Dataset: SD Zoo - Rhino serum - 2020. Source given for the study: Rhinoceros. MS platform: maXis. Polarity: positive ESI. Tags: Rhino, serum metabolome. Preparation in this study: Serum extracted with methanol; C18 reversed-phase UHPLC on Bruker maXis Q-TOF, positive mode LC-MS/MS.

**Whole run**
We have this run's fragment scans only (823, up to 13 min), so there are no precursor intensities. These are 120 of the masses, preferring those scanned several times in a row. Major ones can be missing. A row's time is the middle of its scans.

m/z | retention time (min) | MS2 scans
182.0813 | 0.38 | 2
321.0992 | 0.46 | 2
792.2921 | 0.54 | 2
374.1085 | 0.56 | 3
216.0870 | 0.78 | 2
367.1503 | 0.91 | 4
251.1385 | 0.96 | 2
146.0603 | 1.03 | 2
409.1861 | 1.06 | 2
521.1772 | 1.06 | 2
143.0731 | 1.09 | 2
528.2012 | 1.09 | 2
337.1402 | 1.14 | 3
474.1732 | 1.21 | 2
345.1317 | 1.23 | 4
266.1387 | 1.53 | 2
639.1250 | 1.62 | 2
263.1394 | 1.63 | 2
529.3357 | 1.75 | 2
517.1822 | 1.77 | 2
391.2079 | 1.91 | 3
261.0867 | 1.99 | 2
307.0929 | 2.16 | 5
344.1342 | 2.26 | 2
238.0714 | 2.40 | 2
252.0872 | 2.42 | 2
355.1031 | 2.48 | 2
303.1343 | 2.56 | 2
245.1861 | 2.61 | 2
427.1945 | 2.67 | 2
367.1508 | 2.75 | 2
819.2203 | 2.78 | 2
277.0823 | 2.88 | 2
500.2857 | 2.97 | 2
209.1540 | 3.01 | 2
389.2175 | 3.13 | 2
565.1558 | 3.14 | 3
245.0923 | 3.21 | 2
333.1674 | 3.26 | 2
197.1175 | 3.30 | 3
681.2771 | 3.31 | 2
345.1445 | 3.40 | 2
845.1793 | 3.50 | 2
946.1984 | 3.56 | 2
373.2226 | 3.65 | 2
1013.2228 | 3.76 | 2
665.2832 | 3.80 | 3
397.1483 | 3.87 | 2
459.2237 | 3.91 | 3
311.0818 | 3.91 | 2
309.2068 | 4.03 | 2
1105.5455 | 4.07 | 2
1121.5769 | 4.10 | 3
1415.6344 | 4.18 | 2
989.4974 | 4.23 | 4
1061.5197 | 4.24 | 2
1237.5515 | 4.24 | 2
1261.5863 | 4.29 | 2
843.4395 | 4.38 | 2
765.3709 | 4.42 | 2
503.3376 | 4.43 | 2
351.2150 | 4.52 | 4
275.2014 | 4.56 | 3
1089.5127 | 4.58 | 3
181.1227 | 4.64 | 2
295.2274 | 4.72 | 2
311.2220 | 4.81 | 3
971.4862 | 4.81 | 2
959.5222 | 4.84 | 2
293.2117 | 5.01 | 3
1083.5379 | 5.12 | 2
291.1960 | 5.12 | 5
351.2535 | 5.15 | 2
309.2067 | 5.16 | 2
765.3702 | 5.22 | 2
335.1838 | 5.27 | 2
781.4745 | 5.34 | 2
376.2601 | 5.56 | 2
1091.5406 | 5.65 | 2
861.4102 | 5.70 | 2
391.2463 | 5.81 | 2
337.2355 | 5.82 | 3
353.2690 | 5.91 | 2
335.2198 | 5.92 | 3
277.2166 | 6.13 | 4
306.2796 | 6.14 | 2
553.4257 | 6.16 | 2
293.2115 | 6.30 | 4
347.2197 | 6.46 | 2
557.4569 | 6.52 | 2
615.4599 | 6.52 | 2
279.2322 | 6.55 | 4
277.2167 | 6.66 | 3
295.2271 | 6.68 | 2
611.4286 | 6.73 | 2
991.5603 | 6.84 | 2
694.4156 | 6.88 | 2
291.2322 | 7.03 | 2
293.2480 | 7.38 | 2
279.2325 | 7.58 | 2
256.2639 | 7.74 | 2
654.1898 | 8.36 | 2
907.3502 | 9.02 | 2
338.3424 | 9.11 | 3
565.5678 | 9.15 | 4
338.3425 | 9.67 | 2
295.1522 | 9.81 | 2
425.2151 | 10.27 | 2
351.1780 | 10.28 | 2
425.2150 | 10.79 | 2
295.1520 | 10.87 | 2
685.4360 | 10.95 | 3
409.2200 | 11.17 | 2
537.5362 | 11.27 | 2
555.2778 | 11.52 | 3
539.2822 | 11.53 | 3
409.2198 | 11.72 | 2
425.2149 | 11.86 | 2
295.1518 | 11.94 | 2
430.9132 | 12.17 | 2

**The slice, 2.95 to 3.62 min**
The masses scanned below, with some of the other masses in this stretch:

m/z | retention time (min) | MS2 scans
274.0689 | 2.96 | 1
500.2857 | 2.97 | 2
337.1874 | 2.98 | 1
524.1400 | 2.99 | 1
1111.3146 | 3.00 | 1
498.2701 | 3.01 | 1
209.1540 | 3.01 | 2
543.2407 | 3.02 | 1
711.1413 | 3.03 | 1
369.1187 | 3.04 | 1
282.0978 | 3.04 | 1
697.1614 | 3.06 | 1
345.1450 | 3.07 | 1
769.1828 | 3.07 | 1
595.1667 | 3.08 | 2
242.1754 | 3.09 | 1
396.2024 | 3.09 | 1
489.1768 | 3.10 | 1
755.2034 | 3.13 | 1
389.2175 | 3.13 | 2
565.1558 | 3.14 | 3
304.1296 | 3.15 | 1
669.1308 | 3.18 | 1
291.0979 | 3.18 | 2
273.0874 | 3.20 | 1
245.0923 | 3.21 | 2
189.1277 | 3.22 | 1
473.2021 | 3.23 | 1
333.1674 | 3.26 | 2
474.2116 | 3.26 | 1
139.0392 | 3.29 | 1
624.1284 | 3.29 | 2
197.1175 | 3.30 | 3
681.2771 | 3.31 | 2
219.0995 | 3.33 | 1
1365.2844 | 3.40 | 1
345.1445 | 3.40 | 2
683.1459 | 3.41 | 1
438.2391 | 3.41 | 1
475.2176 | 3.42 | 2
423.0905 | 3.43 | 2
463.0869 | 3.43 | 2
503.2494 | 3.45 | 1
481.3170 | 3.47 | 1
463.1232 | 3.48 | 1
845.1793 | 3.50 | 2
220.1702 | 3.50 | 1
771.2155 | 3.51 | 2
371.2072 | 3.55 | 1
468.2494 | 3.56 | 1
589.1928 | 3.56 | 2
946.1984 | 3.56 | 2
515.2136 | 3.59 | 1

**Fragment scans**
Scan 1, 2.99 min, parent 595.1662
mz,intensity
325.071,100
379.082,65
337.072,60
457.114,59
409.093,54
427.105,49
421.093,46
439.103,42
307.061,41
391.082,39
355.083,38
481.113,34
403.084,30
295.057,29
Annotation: The ion is C27H31O15+.

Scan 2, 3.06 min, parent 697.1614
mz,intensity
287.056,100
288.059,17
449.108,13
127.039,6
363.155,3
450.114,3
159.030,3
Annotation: Ion C30H33O19+, likely [M+H]+ of C30H32O19; structure open. Class: Flavonoids.
Peak assignments:
  449.108 = C21H21O11+
  287.056 = C15H11O6+
  127.039 = C6H7O3+

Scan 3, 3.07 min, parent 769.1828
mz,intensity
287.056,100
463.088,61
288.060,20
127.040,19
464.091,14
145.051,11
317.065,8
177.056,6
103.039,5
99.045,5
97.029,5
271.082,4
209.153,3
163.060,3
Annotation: Ion C33H37O21+, likely [M+H]+ of C33H36O21; structure open. Class: Flavonoids.
Peak assignments:
  463.088 = C21H19O12+
  287.056 = C15H11O6+
  271.082 = C12H15O7+
  177.056 = C10H9O3+
  145.051 = C6H9O4+
  127.040 = C6H7O3+
  103.039 = C4H7O3+
  99.045 = C5H7O2+
  97.029 = C5H5O2+
Structure candidates for C33H36O21 [M+H]+, most likely first:
  CC(O)(CC(=O)O)CC(=O)OCC1OC(Oc2c(-c3ccc(O)cc3)oc3cc(OC4OC(C(=O)O)C(O)C(O)C4O)cc(O)c3c2=O)C(O)C(O)C1O (in silico) 19%
  not listed 81%

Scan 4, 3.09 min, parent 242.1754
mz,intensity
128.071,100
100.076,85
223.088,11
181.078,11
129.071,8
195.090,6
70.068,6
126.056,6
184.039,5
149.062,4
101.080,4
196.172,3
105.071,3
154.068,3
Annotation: Tentative formulas, best first: C13H24NO3+, score 0.81. The first would be C13H23NO3 as [M+H]+. Under C13H24NO3+: assigned ions: 128.071 C6H10NO2+, 126.056 C6H8NO2+, 100.076 C5H10NO+. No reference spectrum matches.

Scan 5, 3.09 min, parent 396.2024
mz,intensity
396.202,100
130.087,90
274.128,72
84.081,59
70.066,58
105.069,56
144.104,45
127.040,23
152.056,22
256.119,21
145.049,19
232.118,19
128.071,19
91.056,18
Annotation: Ion formula probably C20H30NO7+.
Peak assignments:
  396.202 = precursor
  256.119 = C12H18NO5+ (loss of C8H12O2)
  232.118 = C10H18NO5+ (loss of C10H12O2)
  152.056 = C4H10NO5+
  145.049 = C6H9O4+
  130.087 = C6H12NO2+
  128.071 = C6H10NO2+
  127.040 = C6H7O3+
  84.081 = C5H10N+
  70.066 = C4H8N+

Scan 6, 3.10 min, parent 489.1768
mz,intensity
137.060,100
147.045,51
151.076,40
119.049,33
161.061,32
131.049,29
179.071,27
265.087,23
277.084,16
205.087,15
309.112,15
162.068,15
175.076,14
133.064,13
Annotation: Small ions: 151.076 C9H11O2+. Formula: undetermined. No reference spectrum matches.

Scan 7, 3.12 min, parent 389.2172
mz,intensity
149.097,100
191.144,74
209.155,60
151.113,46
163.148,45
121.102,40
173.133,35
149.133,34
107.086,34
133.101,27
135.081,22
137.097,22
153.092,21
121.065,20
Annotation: Ion C19H33O8+, likely [M+H]+ of C19H32O8; structure open. Class: Fatty Acyls.
Peak assignments:
  209.155 = C13H21O2+ (loss of C6H12O6)
  191.144 = C13H19O+ (loss of C6H14O7)
  173.133 = C13H17+
  153.092 = C9H13O2+
  151.113 = C10H15O+
  149.133 = C11H17+
  149.097 = C10H13O+
  137.097 = C9H13O+
  135.081 = C9H11O+
  133.101 = C10H13+
  121.102 = C9H13+
  121.065 = C8H9O+
  107.086 = C8H11+

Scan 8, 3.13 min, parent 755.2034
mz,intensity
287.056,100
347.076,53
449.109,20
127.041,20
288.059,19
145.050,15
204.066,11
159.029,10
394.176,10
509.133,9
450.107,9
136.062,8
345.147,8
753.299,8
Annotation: Ion C33H39O20+, likely [M+H]+ of C33H38O20; structure open. Class: Flavonoids.
Peak assignments:
  509.133 = C23H25O13+
  449.109 = C21H21O11+
  287.056 = C15H11O6+
  159.029 = C6H7O5+
  145.050 = C6H9O4+

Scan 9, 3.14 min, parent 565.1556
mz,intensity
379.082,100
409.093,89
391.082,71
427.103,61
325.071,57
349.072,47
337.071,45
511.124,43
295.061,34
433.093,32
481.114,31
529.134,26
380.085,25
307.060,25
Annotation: The ion is C26H29O14+. Class: Flavonoids.
Peak assignments:
  529.134 = C26H25O12+ (loss of 2 H2O)
  511.124 = C26H23O11+ (loss of 3 H2O)
  481.114 = C25H21O10+
  433.093 = C24H17O8+
  427.103 = C22H19O9+ (loss of C4H10O5)
  337.071 = C19H13O6+
  325.071 = C18H13O6+
  307.060 = C18H11O5+
  295.061 = C17H11O5+

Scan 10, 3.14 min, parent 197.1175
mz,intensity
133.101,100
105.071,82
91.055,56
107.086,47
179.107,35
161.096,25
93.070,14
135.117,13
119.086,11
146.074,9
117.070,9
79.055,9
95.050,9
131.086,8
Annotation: [M+H]+, C11H16O3, CC1(C)CC(O)CC2(C)OC(=O)C=C12, Loliolide [level 2]. (Benzofurans).
Peak assignments:
  179.107 = C11H15O2+ (loss of H2O)
  161.096 = C11H13O+ (loss of 2 H2O)
  135.117 = C10H15+ (loss of CH2O3)
  133.101 = C10H13+ (loss of CH2O2 + H2O)
  131.086 = C10H11+
  119.086 = C9H11+ (loss of C2H6O3)
  117.070 = C9H9+
  107.086 = C8H11+ (loss of C3H6O3)
  105.071 = C8H9+ (loss of C3H8O3)
  95.050 = C6H7O+ (loss of C5H10O2)
  93.070 = C7H9+ (loss of C4H8O3)
  91.055 = C7H7+ (loss of C4H10O3)
  79.055 = C6H7+ (loss of C5H10O3)

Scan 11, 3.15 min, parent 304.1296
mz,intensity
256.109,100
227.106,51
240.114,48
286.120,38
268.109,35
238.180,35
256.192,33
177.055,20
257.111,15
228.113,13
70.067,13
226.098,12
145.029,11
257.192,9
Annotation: Ion C15H18N3O4+, likely [M+H]+ of C15H17N3O4; structure open.
Peak assignments:
  286.120 = C15H16N3O3+ (loss of H2O)
  268.109 = C15H14N3O2+ (loss of 2 H2O)
  256.109 = C14H14N3O2+ (loss of CH4O2)
  240.114 = C14H14N3O+ (loss of CH2O2 + H2O)
  227.106 = C13H13N3O+•
  226.098 = C13H12N3O+ (loss of C2H6O3)
  177.055 = C10H9O3+ (loss of C5H9N3O)
  145.029 = C9H5O2+ (loss of C6H13N3O2)
Structure candidates for C15H17N3O4 [M+H]+, most likely first:
  Cc1c(NC(=O)CCC(=O)O)c(=O)n(-c2ccccc2)n1C 22%
  not listed 78%

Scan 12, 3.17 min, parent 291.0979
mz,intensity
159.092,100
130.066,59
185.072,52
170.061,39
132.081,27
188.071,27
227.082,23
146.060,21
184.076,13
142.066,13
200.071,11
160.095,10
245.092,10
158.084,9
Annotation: Tentatively Malonyltryptophan, O=C(O)CC(=O)NC(Cc1c[nH]c2ccccc12)C(=O)O (C14H14N2O5, [M+H]+). Class: Carboxylic acids and derivatives.
Peak assignments:
  245.092 = C13H13N2O3+ (loss of CH2O2)
  227.082 = C13H11N2O2+ (loss of CH2O2 + H2O)
  200.071 = C12H10NO2+ (loss of C2H5NO3)
  188.071 = C11H10NO2+ (loss of C3H5NO3)
  185.072 = C11H9N2O+ (loss of C3H6O4)
  184.076 = C12H10NO+ (loss of C2H5NO4)
  170.061 = C11H8NO+ (loss of C3H7NO4)
  159.092 = C10H11N2+ (loss of C4H4O5)
  146.060 = C9H8NO+ (loss of C5H7NO4)
  142.066 = C10H8N+ (loss of C4H7NO5)
  132.081 = C9H10N+ (loss of C5H5NO5)
  130.066 = C9H8N+ (loss of C5H7NO5)
Structure candidates for C14H14N2O5 [M+H]+, most likely first:
  Malonyltryptophan, O=C(O)CC(=O)NC(Cc1c[nH]c2ccccc12)C(=O)O 67%
  not listed 33%

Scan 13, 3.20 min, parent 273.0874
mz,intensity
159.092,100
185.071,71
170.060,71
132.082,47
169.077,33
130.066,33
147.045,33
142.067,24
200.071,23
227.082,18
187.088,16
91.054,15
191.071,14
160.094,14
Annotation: Elutes with scan 12, and the two masses fit one molecule, C14H14N2O5, as [M+H]+ there and [M+H-H2O]+ here. From this scan alone: Reads as calcium adduct ion (CaC10H19NO5+).

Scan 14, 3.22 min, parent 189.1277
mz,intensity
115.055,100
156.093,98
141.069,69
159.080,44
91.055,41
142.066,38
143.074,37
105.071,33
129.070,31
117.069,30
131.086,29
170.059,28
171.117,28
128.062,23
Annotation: The ion is C13H17O+.

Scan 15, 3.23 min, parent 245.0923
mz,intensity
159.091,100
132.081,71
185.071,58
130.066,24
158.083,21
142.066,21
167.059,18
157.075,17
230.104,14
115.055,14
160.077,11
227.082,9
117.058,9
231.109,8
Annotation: The ion is C13H13N2O3+. Class: Indoles and derivatives.
Peak assignments:
  227.082 = C13H11N2O2+ (loss of H2O)
  185.071 = C11H9N2O+ (loss of C2H4O2)
  167.059 = C8H9NO3+•
  160.077 = C10H10NO+ (loss of C3H3NO2)
  142.066 = C10H8N+ (loss of C3H5NO3)
  132.081 = C9H10N+ (loss of C4H3NO3)
  130.066 = C9H8N+ (loss of C4H5NO3)
  115.055 = C9H7+ (loss of C4H6N2O3)
Structure candidates for C13H12N2O3 [M+H]+, most likely first:
  O=C(O)CC(=O)NC=Cc1c[nH]c2ccccc12 (in silico) 5%
  4-(1H-indol-3-yl)-2-oxopyrrolidine-3-carboxylic acid, O=C(O)C1C(=O)NCC1c1c[nH]c2ccccc12 5%
  not listed 90%

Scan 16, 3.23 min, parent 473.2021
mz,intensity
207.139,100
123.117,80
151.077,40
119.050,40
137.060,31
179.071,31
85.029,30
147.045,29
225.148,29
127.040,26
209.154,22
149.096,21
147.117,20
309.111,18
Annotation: Ion formula probably C22H33O11+.
Peak assignments:
  209.154 = C13H21O2+
  207.139 = C13H19O2+
  179.071 = C10H11O3+
  151.077 = C9H11O2+
  149.096 = C10H13O+
  147.117 = C11H15+
  147.045 = C9H7O2+
  137.060 = C8H9O2+
  127.040 = C6H7O3+
  123.117 = C9H15+
  119.050 = C8H7O+
  85.029 = C4H5O2+

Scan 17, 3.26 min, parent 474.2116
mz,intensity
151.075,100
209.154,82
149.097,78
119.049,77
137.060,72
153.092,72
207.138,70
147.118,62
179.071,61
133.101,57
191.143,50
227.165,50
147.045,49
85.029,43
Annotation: Small ions: 149.097 C10H13O+, 147.118 C11H15+, 85.029 C4H5O2+. Formula: undetermined. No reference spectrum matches.

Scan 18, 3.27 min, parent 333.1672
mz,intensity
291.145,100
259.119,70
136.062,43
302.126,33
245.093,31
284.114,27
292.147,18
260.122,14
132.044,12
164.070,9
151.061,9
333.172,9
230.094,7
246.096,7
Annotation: Ion formula probably C15H21N6O3+.
Peak assignments:
  333.172 = precursor
  302.126 = C14H16N5O3+ (loss of CH5N)
  291.145 = C14H19N4O3+ (loss of CH2N2)
  259.119 = C13H15N4O2+ (loss of C2H6N2O)
  245.093 = C13H13N2O3+ (loss of C2H8N4)
  230.094 = C12H12N3O2+ (loss of C3H9N3O)
  164.070 = C9H10NO2+ (loss of C6H11N5O)
  151.061 = C6H7N4O+ (loss of C9H14N2O2)
  136.062 = C5H6N5+ (loss of C10H15NO3)
  132.044 = C8H6NO+

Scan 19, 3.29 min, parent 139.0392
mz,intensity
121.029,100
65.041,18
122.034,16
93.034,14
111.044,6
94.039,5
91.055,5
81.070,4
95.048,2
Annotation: Tentatively Salicylic acid, O=C(O)c1ccccc1O (C7H6O3, [M+H]+).
Peak assignments:
  121.029 = C7H5O2+ (loss of H2O)
  111.044 = C6H7O2+ (loss of CO)
  93.034 = C6H5O+ (loss of CH2O2)
Structure candidates for C7H6O3 [M+H]+, most likely first:
  Salicylic acid, O=C(O)c1ccccc1O 55%
  4-oxocyclohexa-1,5-diene-1-carboxylic acid, O=C1C=CC(C(=O)O)=CC1 4%
  not listed 41%

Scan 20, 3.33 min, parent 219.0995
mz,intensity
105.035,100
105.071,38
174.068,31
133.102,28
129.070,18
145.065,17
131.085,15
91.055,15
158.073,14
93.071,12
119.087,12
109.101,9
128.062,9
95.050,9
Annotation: Comes out with scan 10, and together they fit one molecule, C11H16O3, as [M+H]+ there and [M+Na]+ here. [M+Na]+ of C11H16O3, probably Loliolide, CC1(C)CC(O)CC2(C)OC(=O)C=C12. Another ion of the same compound would help confirm this.
Peak assignments:
  145.065 = C10H9O+
  133.102 = C10H13+ (loss of CH3NaO3)
  129.070 = C10H9+
  119.087 = C9H11+ (loss of C2H5NaO3)
  109.101 = C8H13+ (loss of C3H3NaO3)
  105.071 = C8H9+ (loss of C3H7NaO3)
  105.035 = C7H5O+
  95.050 = C6H7O+ (loss of C5H9NaO2)
  93.071 = C7H9+ (loss of C4H7NaO3)
  91.055 = C7H7+ (loss of C4H9NaO3)

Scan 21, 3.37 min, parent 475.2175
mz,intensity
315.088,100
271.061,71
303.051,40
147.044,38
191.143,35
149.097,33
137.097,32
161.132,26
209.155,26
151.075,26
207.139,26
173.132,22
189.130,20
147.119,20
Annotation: Ion formula probably C22H35O11+.

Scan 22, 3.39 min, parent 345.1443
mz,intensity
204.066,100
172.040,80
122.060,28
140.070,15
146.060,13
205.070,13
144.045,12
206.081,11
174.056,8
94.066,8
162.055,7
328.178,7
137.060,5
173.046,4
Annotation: Small ions: 122.060 C7H8NO+, 94.066 C6H8N+. Formula: undetermined. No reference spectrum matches.

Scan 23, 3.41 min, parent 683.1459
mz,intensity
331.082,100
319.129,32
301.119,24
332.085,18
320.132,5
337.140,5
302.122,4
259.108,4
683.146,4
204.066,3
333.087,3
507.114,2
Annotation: The ion is C29H31O19+. Class: Flavonoids.
Peak assignments:
  683.146 = precursor
  331.082 = C17H15O7+

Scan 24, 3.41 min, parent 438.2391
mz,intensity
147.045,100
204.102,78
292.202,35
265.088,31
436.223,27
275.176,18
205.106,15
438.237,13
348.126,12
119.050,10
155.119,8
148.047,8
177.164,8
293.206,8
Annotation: [M+H]+ of C25H31N3O4, probably Dicoumaroyl Spermidine, O=C(C=Cc1ccc(O)cc1)NCCCCNCCCNC(=O)C=Cc1ccc(O)cc1.
Peak assignments:
  438.237 = precursor
  275.176 = C16H23N2O2+ (loss of C9H9NO2)
  265.088 = C17H13O3+ (loss of C8H19N3O)
  204.102 = C12H14NO2+ from *CCCNC(=O)C=Cc1ccc(O)cc1
  177.164 = C13H21+
  155.119 = C8H15N2O+
  147.045 = C9H7O2+ coumaroyl acylium
  119.050 = C8H7O+ from *C=Cc1ccc(O)cc1
Structure candidates for C25H31N3O4 [M+H]+, most likely first:
  Dicoumaroyl Spermidine, O=C(C=Cc1ccc(O)cc1)NCCCCNCCCNC(=O)C=Cc1ccc(O)cc1 74%
  O=C1CC(c2ccc(O)cc2)NCCCN(C(=O)C=Cc2ccc(O)cc2)CCCCN1 7%
  not listed 19%

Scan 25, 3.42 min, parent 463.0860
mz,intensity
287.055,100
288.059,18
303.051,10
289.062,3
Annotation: The ion is C21H19O12+. Class: Flavonoids.
Peak assignments:
  303.051 = C15H11O7+ (loss of C6H8O5)
  287.055 = C15H11O6+ (loss of C6H8O6)
Structure candidates, most likely first:
  O=C(O)C1OC(Oc2cc3c(O)cc(O)cc3[o+]c2-c2ccc(O)c(O)c2)C(O)C(O)C1O as [M]+ 10%
  O=C(O)C1OC(Oc2cc(O)c3cc(O)c(-c4ccc(O)c(O)c4)[o+]c3c2)C(O)C(O)C1O as [M]+ 5%
  Luteolin 7-glucuronide, O=C(O)C1OC(Oc2cc(O)c3c(=O)cc(-c4ccc(O)c(O)c4)oc3c2)C(O)C(O)C1O as [M+H]+ 4%
  not listed 81%

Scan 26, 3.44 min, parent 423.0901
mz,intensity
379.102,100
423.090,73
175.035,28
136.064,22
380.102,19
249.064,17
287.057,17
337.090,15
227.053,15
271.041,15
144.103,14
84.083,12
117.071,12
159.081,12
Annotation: Ion formula probably C17H20NaO11+. A better scan would help confirm this.

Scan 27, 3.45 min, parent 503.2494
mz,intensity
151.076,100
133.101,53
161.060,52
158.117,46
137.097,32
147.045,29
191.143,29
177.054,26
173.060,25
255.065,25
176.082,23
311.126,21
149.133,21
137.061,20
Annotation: Ion formula probably C24H39O11+.
Peak assignments:
  191.143 = C13H19O+
  177.054 = C10H9O3+
  173.060 = C11H9O2+
  161.060 = C10H9O2+
  151.076 = C9H11O2+
  149.133 = C11H17+
  147.045 = C9H7O2+
  137.097 = C9H13O+
  137.061 = C8H9O2+
  133.101 = C10H13+
Structure candidates for C24H38O11 [M+H]+, most likely first:
  Eriojaposide A, CC1=CC(=O)CC(C)(C)C1C=CC(C)OC1OC(COC2OCC(O)C(O)C2O)C(O)C(O)C1O 14%
  CC1=CC(=O)CC(C)(C)C1C=CC(C)OC1OC(CO)C(O)C(O)C1OC1OCC(O)(CO)C1O 13%
  3-Oxo-alpha-ionol 9-[apiosyl-(1->6)-glucoside], CC1=CC(=O)CC(C)(C)C1C=CC(C)OC1OC(COC2OCC(O)(CO)C2O)C(O)C(O)C1O 10%
  CC1=CC(=O)CC(C)(C)C1C=CC(C)OC1OC(COC2OC(CO)C(O)C2O)C(O)C(O)C1O 5%
  not listed 58%

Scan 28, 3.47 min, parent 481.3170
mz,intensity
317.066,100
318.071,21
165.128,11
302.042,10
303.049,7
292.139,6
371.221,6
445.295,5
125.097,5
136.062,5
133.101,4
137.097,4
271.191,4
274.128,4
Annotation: Small ions: 165.128 C11H17O+, 125.097 C8H13O+. Formula: undetermined. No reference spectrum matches.

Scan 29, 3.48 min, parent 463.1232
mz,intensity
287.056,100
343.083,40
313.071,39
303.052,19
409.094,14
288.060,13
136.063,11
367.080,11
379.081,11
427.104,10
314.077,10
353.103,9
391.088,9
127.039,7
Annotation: The ion is C22H23O11+. Class: Flavonoids.
Peak assignments:
  427.104 = C22H19O9+ (loss of 2 H2O)
  409.094 = C22H17O8+ (loss of 3 H2O)
  353.103 = C20H17O6+ (loss of C2H6O5)
  343.083 = C18H15O7+ (loss of C4H8O4)
  313.071 = C17H13O6+ (loss of C5H10O5)
  303.052 = C15H11O7+ (loss of C7H12O4)
  287.056 = C15H11O6+ (loss of C7H12O5)
  127.039 = C6H7O3+

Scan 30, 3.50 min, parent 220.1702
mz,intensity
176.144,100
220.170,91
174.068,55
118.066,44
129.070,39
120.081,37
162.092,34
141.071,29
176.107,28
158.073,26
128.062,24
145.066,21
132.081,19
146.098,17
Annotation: Ion C14H22NO+, likely [M+H]+ of C14H21NO; structure open.
Peak assignments:
  220.170 = precursor
  176.144 = C12H18N+ (loss of C2H4O)
  176.107 = C11H14NO+ (loss of C3H8)
  162.092 = C10H12NO+ (loss of C4H10)
  146.098 = C10H12N+ (loss of C4H10O)
  132.081 = C9H10N+ (loss of C5H12O)
  120.081 = C8H10N+ (loss of C6H12O)
  118.066 = C8H8N+ (loss of C6H14O)

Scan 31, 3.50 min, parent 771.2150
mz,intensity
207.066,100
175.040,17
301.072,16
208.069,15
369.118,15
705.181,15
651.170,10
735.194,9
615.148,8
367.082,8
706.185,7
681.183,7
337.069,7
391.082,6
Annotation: The ion is C37H39O18+.
Peak assignments:
  735.194 = C37H35O16+ (loss of 2 H2O)
  681.183 = C34H33O15+ (loss of C3H6O3)
  391.082 = C22H15O7+
  369.118 = C17H21O9+
  367.082 = C20H15O7+
  301.072 = C16H13O6+
  207.066 = C11H11O4+
  175.040 = C10H7O3+

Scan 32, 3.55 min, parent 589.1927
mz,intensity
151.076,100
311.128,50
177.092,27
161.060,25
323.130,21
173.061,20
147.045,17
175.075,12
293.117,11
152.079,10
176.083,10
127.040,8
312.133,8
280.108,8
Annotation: Ion formula probably C29H33O13+.
Peak assignments:
  323.130 = C20H19O4+
  311.128 = C19H19O4+
  177.092 = C11H13O2+
  176.083 = C11H12O2+•
  175.075 = C11H11O2+
  173.061 = C11H9O2+
  161.060 = C10H9O2+
  151.076 = C9H11O2+
  147.045 = C9H7O2+
  127.040 = C6H7O3+

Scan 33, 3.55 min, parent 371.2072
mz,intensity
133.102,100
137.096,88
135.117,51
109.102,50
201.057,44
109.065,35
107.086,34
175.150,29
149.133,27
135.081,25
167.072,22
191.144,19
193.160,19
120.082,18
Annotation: Neutral losses: C6H12O6 to 191.144. Small ions: 149.133 C11H17+, 135.081 C9H11O+, 133.102 C10H13+, 109.102 C8H13+, 109.065 C7H9O+, 107.086 C8H11+. Formula: undetermined. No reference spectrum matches.

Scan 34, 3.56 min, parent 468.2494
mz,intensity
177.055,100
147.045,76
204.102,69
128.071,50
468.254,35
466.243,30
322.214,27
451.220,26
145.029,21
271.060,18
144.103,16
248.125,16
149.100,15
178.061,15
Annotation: Tentatively COc1cc(C=CC(=O)NCCCCNCCCNC(=O)C=Cc2ccc(O)cc2)ccc1O or a related isomer (C26H33N3O5, [M+H]+).
Peak assignments:
  468.254 = precursor
  322.214 = C17H28N3O3+ (loss of C9H6O2)
  271.060 = C15H11O5+ (loss of C11H23N3)
  248.125 = C9H18N3O5+
  204.102 = C12H14NO2+
  177.055 = C10H9O3+
  147.045 = C9H7O2+
  145.029 = C9H5O2+
  144.103 = C7H14NO2+
  128.071 = C6H10NO2+
Structure candidates for C26H33N3O5 [M+H]+, most likely first:
  COc1cc(C=CC(=O)NCCCCNCCCNC(=O)C=Cc2ccc(O)cc2)ccc1O 24%
  COc1cc(C=CC(=O)N(CCCCN)CCCNC(=O)C=Cc2ccc(O)cc2)ccc1O 10%
  COc1cc(C=CC(=O)N(CCCN)CCCCNC(=O)C=Cc2ccc(O)cc2)ccc1O 9%
  COc1cc(C=CC(=O)NCCCCN(CCCN)C(=O)C=Cc2ccc(O)cc2)ccc1O 8%
  COc1cc(C=CC(=O)NCCCNCCCCNC(=O)C=Cc2ccc(O)cc2)ccc1O 6%
  not listed 43%

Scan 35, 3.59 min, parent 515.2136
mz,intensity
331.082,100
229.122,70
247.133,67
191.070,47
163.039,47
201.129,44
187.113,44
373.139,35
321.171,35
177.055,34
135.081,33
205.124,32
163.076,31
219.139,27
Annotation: Formula: undetermined. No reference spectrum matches.

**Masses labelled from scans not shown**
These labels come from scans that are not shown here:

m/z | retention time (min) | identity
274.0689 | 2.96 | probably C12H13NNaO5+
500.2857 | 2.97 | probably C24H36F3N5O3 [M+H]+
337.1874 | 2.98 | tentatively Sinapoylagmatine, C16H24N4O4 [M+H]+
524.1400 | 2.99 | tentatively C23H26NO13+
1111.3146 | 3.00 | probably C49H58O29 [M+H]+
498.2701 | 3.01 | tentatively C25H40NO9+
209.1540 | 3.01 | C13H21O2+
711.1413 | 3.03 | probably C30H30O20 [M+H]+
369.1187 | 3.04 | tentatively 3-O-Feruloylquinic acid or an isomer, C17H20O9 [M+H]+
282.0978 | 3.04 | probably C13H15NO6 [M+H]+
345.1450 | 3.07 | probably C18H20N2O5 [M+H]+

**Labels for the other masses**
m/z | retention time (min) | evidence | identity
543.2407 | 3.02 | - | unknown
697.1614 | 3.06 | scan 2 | probably C30H32O19 [M+H]+
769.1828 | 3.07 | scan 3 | probably C33H36O21 [M+H]+
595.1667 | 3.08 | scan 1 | probably C27H31O15+
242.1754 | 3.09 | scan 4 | unknown
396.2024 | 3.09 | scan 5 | tentatively C20H30NO7+
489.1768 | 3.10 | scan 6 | unknown
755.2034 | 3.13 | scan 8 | probably C33H38O20 [M+H]+
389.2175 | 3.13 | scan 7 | probably C19H32O8 [M+H]+
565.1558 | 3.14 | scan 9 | C26H29O14+
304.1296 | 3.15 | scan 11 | probably C15H17N3O4 [M+H]+
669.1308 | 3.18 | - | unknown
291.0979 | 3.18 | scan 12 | tentatively Malonyltryptophan, C14H14N2O5 [M+H]+
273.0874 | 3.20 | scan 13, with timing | probably [M+H-H2O]+ of the molecule that gives 291.0979 (tentatively Malonyltryptophan)
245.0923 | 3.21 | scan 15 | C13H13N2O3+
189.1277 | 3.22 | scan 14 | probably C13H17O+
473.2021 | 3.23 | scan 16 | tentatively C22H33O11+
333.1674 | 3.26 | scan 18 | tentatively C15H21N6O3+
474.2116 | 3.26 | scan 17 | unknown
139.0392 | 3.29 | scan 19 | tentatively Salicylic acid, C7H6O3 [M+H]+
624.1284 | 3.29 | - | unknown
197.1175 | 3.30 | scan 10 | putatively Loliolide, C11H16O3 [M+H]+
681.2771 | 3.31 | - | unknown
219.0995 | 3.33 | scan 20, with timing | probably [M+Na]+ of the molecule that gives 197.1175 (putatively Loliolide)
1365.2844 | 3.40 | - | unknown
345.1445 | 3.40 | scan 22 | unknown
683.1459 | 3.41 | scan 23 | C29H31O19+
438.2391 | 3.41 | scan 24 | likely Dicoumaroyl Spermidine, C25H31N3O4 [M+H]+
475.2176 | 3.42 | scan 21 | tentatively C22H35O11+
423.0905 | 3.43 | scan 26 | tentatively C17H20NaO11+
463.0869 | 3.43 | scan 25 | C21H19O12+
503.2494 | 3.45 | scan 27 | tentatively C24H39O11+
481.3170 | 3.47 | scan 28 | unknown
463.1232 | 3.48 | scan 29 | C22H23O11+
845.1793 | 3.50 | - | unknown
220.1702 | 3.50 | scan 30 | probably C14H21NO [M+H]+
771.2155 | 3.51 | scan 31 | C37H39O18+
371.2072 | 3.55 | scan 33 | unknown
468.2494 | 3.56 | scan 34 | tentatively COc1cc(C=CC(=O)NCCCCNCCCNC(=O)C=Cc2ccc(O)cc2)ccc1O or an isomer, C26H33N3O5 [M+H]+
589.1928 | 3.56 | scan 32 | tentatively C29H33O13+
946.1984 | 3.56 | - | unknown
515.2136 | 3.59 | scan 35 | unknown

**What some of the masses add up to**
- At 3.18 min, 2 masses probably come from one molecule, tentatively Malonyltryptophan (C14H14N2O5): 291.0979 [M+H]+ and 273.0874 [M+H-H2O]+.
- At 3.30 min, 2 masses probably come from one molecule, putatively Loliolide (C11H16O3): 197.1175 [M+H]+ and 219.0995 [M+Na]+.